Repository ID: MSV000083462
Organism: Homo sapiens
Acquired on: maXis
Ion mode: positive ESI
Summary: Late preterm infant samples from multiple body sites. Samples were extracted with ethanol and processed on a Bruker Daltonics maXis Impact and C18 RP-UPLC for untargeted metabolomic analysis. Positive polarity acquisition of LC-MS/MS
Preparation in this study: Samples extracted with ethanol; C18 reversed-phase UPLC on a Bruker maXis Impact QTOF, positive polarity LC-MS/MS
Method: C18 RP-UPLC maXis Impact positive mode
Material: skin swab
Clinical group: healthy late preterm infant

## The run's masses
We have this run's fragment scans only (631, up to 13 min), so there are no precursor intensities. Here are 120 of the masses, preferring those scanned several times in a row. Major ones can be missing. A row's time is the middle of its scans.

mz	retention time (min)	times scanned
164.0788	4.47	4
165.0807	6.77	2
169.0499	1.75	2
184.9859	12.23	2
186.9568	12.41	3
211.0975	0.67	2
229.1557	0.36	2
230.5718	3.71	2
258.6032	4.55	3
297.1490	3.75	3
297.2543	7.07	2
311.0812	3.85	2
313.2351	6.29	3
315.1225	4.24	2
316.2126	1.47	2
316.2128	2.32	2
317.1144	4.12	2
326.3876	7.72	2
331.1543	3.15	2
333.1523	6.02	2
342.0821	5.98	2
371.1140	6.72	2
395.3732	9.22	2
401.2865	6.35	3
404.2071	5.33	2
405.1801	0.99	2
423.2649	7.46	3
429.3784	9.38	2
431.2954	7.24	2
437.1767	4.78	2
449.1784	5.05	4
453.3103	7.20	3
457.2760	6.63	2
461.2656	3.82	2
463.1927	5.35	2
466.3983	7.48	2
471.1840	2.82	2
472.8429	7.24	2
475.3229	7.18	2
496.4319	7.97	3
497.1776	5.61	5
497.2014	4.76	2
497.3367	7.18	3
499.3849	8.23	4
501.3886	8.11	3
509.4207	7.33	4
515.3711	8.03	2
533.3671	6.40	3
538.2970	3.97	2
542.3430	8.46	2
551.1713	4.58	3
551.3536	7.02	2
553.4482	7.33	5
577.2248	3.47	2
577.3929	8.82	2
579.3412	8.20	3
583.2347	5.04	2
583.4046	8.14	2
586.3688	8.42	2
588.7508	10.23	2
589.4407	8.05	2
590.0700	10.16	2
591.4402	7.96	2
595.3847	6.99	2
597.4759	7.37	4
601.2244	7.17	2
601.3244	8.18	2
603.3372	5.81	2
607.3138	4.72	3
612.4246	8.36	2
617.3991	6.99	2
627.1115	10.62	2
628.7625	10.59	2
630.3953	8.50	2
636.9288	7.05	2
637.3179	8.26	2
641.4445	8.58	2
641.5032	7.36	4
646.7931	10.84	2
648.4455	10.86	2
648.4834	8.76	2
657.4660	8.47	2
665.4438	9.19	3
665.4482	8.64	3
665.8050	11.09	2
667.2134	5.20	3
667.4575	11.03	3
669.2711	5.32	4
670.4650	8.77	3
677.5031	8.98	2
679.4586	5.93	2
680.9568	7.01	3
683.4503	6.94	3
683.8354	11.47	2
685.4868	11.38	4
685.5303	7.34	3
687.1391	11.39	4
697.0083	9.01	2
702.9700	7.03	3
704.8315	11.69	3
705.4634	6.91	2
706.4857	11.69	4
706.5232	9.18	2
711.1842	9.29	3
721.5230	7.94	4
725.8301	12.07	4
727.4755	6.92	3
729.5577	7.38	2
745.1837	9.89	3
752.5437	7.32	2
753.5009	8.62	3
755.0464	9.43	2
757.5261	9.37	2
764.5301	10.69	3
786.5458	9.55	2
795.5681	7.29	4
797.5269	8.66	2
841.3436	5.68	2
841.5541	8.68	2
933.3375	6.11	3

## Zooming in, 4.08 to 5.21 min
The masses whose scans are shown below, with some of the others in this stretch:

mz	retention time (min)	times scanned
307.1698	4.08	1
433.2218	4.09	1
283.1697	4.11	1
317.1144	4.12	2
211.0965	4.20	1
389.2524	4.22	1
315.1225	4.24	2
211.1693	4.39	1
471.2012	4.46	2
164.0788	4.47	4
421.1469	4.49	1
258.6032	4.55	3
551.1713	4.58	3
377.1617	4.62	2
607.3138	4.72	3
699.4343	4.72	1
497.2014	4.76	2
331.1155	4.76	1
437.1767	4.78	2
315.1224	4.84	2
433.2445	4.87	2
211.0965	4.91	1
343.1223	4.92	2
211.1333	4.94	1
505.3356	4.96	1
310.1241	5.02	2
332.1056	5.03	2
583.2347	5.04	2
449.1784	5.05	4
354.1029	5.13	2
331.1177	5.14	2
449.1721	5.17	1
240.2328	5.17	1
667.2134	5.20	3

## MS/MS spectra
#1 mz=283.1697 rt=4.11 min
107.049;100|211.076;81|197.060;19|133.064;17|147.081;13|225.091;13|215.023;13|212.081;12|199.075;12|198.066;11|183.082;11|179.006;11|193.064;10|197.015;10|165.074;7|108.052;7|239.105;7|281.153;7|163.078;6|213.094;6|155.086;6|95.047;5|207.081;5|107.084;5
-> Best ion formula, uncertain: C19H23O2+.
Annotated peaks: m/z 107.049 C7H7O+ | m/z 107.084 C8H11+ | m/z 133.064 C9H9O+ | m/z 147.081 C10H11O+ | m/z 155.086 C12H11+ | m/z 183.082 C13H11O+ | m/z 197.060 C13H9O2+ | m/z 199.075 C13H11O2+ | m/z 211.076 C14H11O2+ | m/z 225.091 C15H13O2+ | m/z 239.105 C16H15O2+

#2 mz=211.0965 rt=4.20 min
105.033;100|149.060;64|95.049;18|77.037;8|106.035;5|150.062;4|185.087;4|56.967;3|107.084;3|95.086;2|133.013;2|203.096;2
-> Likely 2-(2-Hydroxyethoxy)ethyl benzoate, O=C(OCCOCCO)c1ccccc1 (C11H14O4, [M+H]+).
Annotated peaks: m/z 77.037 C6H5+ phenyl | m/z 95.049 C6H7O+ | m/z 105.033 C7H5O+ benzoyl | m/z 149.060 C9H9O2+ (piece *CCOC(=O)c1ccccc1)
Candidates for C11H14O4 [M+H]+, with the chance of each: 2-(2-Hydroxyethoxy)ethyl benzoate, O=C(OCCOCCO)c1ccccc1 (74%) | none of these (26%)

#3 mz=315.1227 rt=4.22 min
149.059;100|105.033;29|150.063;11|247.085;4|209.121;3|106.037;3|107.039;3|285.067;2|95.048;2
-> [M+H]+ of C18H18O5; best candidate, uncertain: Diethylene glycol dibenzoate, O=C(OCCOCCOC(=O)c1ccccc1)c1ccccc1.
Annotated peaks: m/z 105.033 C7H5O+ | m/z 149.059 C9H9O2+
Candidates for C18H18O5 [M+H]+, with the chance of each: Diethylene glycol dibenzoate, O=C(OCCOCCOC(=O)c1ccccc1)c1ccccc1 (56%) | none of these (44%)

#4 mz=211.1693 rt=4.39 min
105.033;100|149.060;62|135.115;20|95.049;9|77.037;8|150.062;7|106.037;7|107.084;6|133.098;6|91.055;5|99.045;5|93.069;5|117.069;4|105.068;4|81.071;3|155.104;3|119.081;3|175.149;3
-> The ion is C13H23O2+. This scan alone may not settle the call.

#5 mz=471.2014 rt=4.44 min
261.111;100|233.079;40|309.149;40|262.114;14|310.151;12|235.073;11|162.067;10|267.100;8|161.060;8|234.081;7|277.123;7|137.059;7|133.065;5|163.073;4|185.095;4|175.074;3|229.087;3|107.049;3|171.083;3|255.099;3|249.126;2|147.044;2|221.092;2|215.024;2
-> C24H32NaO8+; most likely C24H32O8 as [M+Na]+. No structure assigned. This scan alone may not settle the call.
Annotated peaks: m/z 133.065 C9H9O+ | m/z 161.060 C10H9O2+ | m/z 277.123 C17H18NaO2+

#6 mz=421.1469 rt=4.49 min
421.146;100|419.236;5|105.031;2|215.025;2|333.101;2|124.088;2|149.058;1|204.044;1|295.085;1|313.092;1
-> Best ion formula, uncertain: C19H26NaO9+. This scan alone may not settle the call.
Annotated peaks: m/z 105.031 C5H6NaO+ | m/z 149.058 C7H10NaO2+ | m/z 295.085 C14H15O7+ | m/z 333.101 C17H17O7+ | m/z 421.146 C19H26NaO9+ (precursor)

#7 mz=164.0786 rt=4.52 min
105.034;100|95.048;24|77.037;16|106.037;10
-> The ion is C10H11O2+. What was isolated is the M+1 isotope of that ion.

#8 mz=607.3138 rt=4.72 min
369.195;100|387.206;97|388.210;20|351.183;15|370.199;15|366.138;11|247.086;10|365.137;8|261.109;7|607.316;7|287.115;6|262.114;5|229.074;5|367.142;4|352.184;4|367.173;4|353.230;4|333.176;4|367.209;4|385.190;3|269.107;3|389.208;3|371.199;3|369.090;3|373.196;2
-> Best ion formula, uncertain: C33H43N4O7+. This scan alone may not settle the call.
Annotated peaks: m/z 261.109 C10H17N2O6+ | m/z 366.138 C21H20NO5+ | m/z 607.316 C33H43N4O7+ (precursor)

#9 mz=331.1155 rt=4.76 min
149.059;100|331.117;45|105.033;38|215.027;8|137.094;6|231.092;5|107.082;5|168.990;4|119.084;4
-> C16H20NaO6+; most likely C16H20O6 as [M+Na]+. No structure assigned.
Annotated peaks: m/z 137.094 C7H14NaO+ | m/z 331.117 C16H20NaO6+ (precursor)
Candidates for C16H20O6 [M+Na]+, with the chance of each: 2-[2-(2-prop-2-enoyloxyethoxy)ethoxy]ethyl benzoate, C=CC(=O)OCCOCCOCCOC(=O)c1ccccc1 (9%) | CCOC(=O)CC1(C2(c3ccccc3)OCCO2)OCCO1 (8%) | none of these (83%)

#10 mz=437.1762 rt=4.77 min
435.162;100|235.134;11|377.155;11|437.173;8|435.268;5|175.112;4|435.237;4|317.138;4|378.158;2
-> C20H30NaO9+; most likely C20H30O9 as [M+Na]+. No structure assigned.

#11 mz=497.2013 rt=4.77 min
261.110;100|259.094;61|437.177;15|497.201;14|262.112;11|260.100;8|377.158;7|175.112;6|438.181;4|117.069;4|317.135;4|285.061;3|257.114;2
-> C22H34NaO11+; most likely C22H34O11 as [M+Na]+. No structure assigned. This scan alone may not settle the call.
Annotated peaks: m/z 175.112 C12H15O+ | m/z 317.135 C16H22NaO5+ | m/z 437.177 C20H30NaO9+ | m/z 497.201 C22H34NaO11+ (precursor)

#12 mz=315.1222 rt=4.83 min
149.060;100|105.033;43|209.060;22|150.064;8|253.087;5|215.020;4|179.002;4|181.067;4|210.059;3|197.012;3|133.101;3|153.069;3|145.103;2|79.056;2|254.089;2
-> [M+H]+ of C18H18O5; best candidate, uncertain: Diethylene glycol dibenzoate, O=C(OCCOCCOC(=O)c1ccccc1)c1ccccc1. Class: Benzene and substituted derivatives.
Annotated peaks: m/z 105.033 C7H5O+ | m/z 149.060 C9H9O2+ | m/z 209.060 C14H9O2+ | m/z 253.087 C16H13O3+
Candidates for C18H18O5 [M+H]+, with the chance of each: Diethylene glycol dibenzoate, O=C(OCCOCCOC(=O)c1ccccc1)c1ccccc1 (52%) | O=C(OCCOCCO)c1ccc(C(=O)c2ccccc2)cc1 (in silico) (8%) | none of these (40%)

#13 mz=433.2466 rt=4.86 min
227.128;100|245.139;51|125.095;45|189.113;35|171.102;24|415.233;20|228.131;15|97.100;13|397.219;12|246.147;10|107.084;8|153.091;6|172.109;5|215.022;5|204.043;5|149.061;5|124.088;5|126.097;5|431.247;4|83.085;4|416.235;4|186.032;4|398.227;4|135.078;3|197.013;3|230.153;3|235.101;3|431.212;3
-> Reads as magnesium adduct ion (MgC18H39N3O5S+).

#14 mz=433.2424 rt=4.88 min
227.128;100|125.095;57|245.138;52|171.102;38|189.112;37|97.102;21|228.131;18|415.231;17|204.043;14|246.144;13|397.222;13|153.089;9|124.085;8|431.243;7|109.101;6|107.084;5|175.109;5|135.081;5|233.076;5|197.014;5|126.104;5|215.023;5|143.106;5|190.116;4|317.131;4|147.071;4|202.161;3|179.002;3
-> Best ion formula, uncertain: C21H37O9+.
Annotated peaks: m/z 97.102 C7H13+ | m/z 109.101 C8H13+ | m/z 125.095 C8H13O+ | m/z 135.081 C9H11O+ | m/z 143.106 C8H15O2+ | m/z 171.102 C9H15O3+ | m/z 189.112 C9H17O4+ | m/z 227.128 C12H19O4+ | m/z 245.138 C12H21O5+ | m/z 397.222 C21H33O7+ | m/z 415.231 C21H35O8+

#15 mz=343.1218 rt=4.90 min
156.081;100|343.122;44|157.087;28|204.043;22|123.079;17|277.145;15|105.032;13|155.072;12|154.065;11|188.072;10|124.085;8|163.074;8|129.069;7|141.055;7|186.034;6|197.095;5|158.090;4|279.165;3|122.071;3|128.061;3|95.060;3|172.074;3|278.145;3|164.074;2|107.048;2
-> Candidate ion formulas, none certain: C17H19N4O2S+, score 0.38. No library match.

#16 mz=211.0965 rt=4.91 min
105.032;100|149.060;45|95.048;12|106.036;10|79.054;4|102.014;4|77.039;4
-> Likely 2-(2-Hydroxyethoxy)ethyl benzoate, O=C(OCCOCCO)c1ccccc1 (C11H14O4, [M+H]+). Class: Benzene and substituted derivatives.
Annotated peaks: m/z 79.054 C6H7+ (piece *c1ccccc1) | m/z 95.048 C6H7O+ | m/z 105.032 C7H5O+ benzoyl | m/z 149.060 C9H9O2+ (piece *CCOC(=O)c1ccccc1)
Candidates for C11H14O4 [M+H]+, with the chance of each: 2-(2-Hydroxyethoxy)ethyl benzoate, O=C(OCCOCCO)c1ccccc1 (74%) | none of these (26%)

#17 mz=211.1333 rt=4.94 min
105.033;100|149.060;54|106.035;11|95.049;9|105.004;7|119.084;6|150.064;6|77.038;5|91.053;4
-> C12H19O3+; most likely C12H18O3 as [M+H]+. No structure assigned.
Annotated peaks: m/z 77.038 C6H5+ | m/z 91.053 C7H7+ | m/z 95.049 C6H7O+ | m/z 105.033 C7H5O+ | m/z 119.084 C9H11+ | m/z 149.060 C9H9O2+

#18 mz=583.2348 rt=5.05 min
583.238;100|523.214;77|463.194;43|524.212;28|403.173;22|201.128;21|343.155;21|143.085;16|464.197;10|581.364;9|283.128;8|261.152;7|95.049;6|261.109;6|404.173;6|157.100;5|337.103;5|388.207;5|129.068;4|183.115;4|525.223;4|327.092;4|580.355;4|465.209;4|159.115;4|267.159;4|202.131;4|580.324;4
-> Best ion formula, uncertain: C26H40NaO13+.
Annotated peaks: m/z 95.049 C6H7O+ | m/z 201.128 C14H17O+ | m/z 261.109 C13H18NaO4+ | m/z 261.152 C16H21O3+ | m/z 283.128 C16H20NaO3+ | m/z 343.155 C18H24NaO5+ | m/z 403.173 C20H28NaO7+ | m/z 523.214 C24H36NaO11+ | m/z 583.238 C26H40NaO13+ (precursor)

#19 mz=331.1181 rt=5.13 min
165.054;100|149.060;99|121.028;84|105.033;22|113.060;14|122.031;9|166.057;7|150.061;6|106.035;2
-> C18H19O6+; most likely C18H18O6 as [M+H]+. No structure assigned. Class: Benzene and substituted derivatives.
Annotated peaks: m/z 105.033 C7H5O+ | m/z 113.060 C6H9O2+ | m/z 121.028 C7H5O2+ | m/z 149.060 C9H9O2+ | m/z 165.054 C9H9O3+
Candidates for C18H18O6 [M+H]+, with the chance of each: O=C(OCCOCCOC(=O)c1ccc(O)cc1)c1ccccc1 (in silico) (15%) | O=C(OCCOCCOC(=O)c1ccccc1O)c1ccccc1 (in silico) (3%) | none of these (82%)

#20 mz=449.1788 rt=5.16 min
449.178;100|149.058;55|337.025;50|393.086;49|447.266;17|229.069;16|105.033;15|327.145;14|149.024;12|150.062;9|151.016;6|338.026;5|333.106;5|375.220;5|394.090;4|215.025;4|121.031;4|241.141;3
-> Best ion formula, uncertain: C21H30NaO9+. This scan alone may not settle the call.

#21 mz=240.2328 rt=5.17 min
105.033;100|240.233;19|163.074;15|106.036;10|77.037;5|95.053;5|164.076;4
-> Best ion formula, uncertain: C15H30NO+. This scan alone may not settle the call.

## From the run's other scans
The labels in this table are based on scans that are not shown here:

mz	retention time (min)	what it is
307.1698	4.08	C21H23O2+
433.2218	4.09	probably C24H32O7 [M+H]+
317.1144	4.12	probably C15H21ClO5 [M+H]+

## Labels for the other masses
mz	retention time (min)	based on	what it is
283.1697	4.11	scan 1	tentatively C19H23O2+
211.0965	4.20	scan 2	likely 2-(2-Hydroxyethoxy)ethyl benzoate, C11H14O4 [M+H]+, usually a lab contaminant
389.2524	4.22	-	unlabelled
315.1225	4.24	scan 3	tentatively Diethylene glycol dibenzoate, C18H18O5 [M+H]+, usually a lab contaminant
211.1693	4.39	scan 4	probably C13H23O2+
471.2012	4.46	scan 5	probably C24H32O8 [M+Na]+
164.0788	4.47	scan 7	perhaps an isotope peak of C10H11O2+
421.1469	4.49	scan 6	tentatively C19H26NaO9+
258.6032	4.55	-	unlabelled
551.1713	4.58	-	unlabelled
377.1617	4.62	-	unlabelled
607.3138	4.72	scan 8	tentatively C33H43N4O7+
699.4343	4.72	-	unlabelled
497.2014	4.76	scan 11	probably C22H34O11 [M+Na]+
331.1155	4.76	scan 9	probably C16H20O6 [M+Na]+
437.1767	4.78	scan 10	probably C20H30O9 [M+Na]+
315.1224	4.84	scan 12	tentatively Diethylene glycol dibenzoate, C18H18O5 [M+H]+, usually a lab contaminant
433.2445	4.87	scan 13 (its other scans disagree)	probably a magnesium adduct ion
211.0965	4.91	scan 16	likely 2-(2-Hydroxyethoxy)ethyl benzoate, C11H14O4 [M+H]+, usually a lab contaminant
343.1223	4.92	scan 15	unlabelled
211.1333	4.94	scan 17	probably C12H18O3 [M+H]+
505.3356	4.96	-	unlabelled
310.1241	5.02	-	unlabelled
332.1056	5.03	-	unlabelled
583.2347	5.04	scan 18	tentatively C26H40NaO13+
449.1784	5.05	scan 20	tentatively C21H30NaO9+
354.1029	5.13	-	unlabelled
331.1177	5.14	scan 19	probably C18H18O6 [M+H]+
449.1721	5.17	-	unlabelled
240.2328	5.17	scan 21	tentatively C15H30NO+
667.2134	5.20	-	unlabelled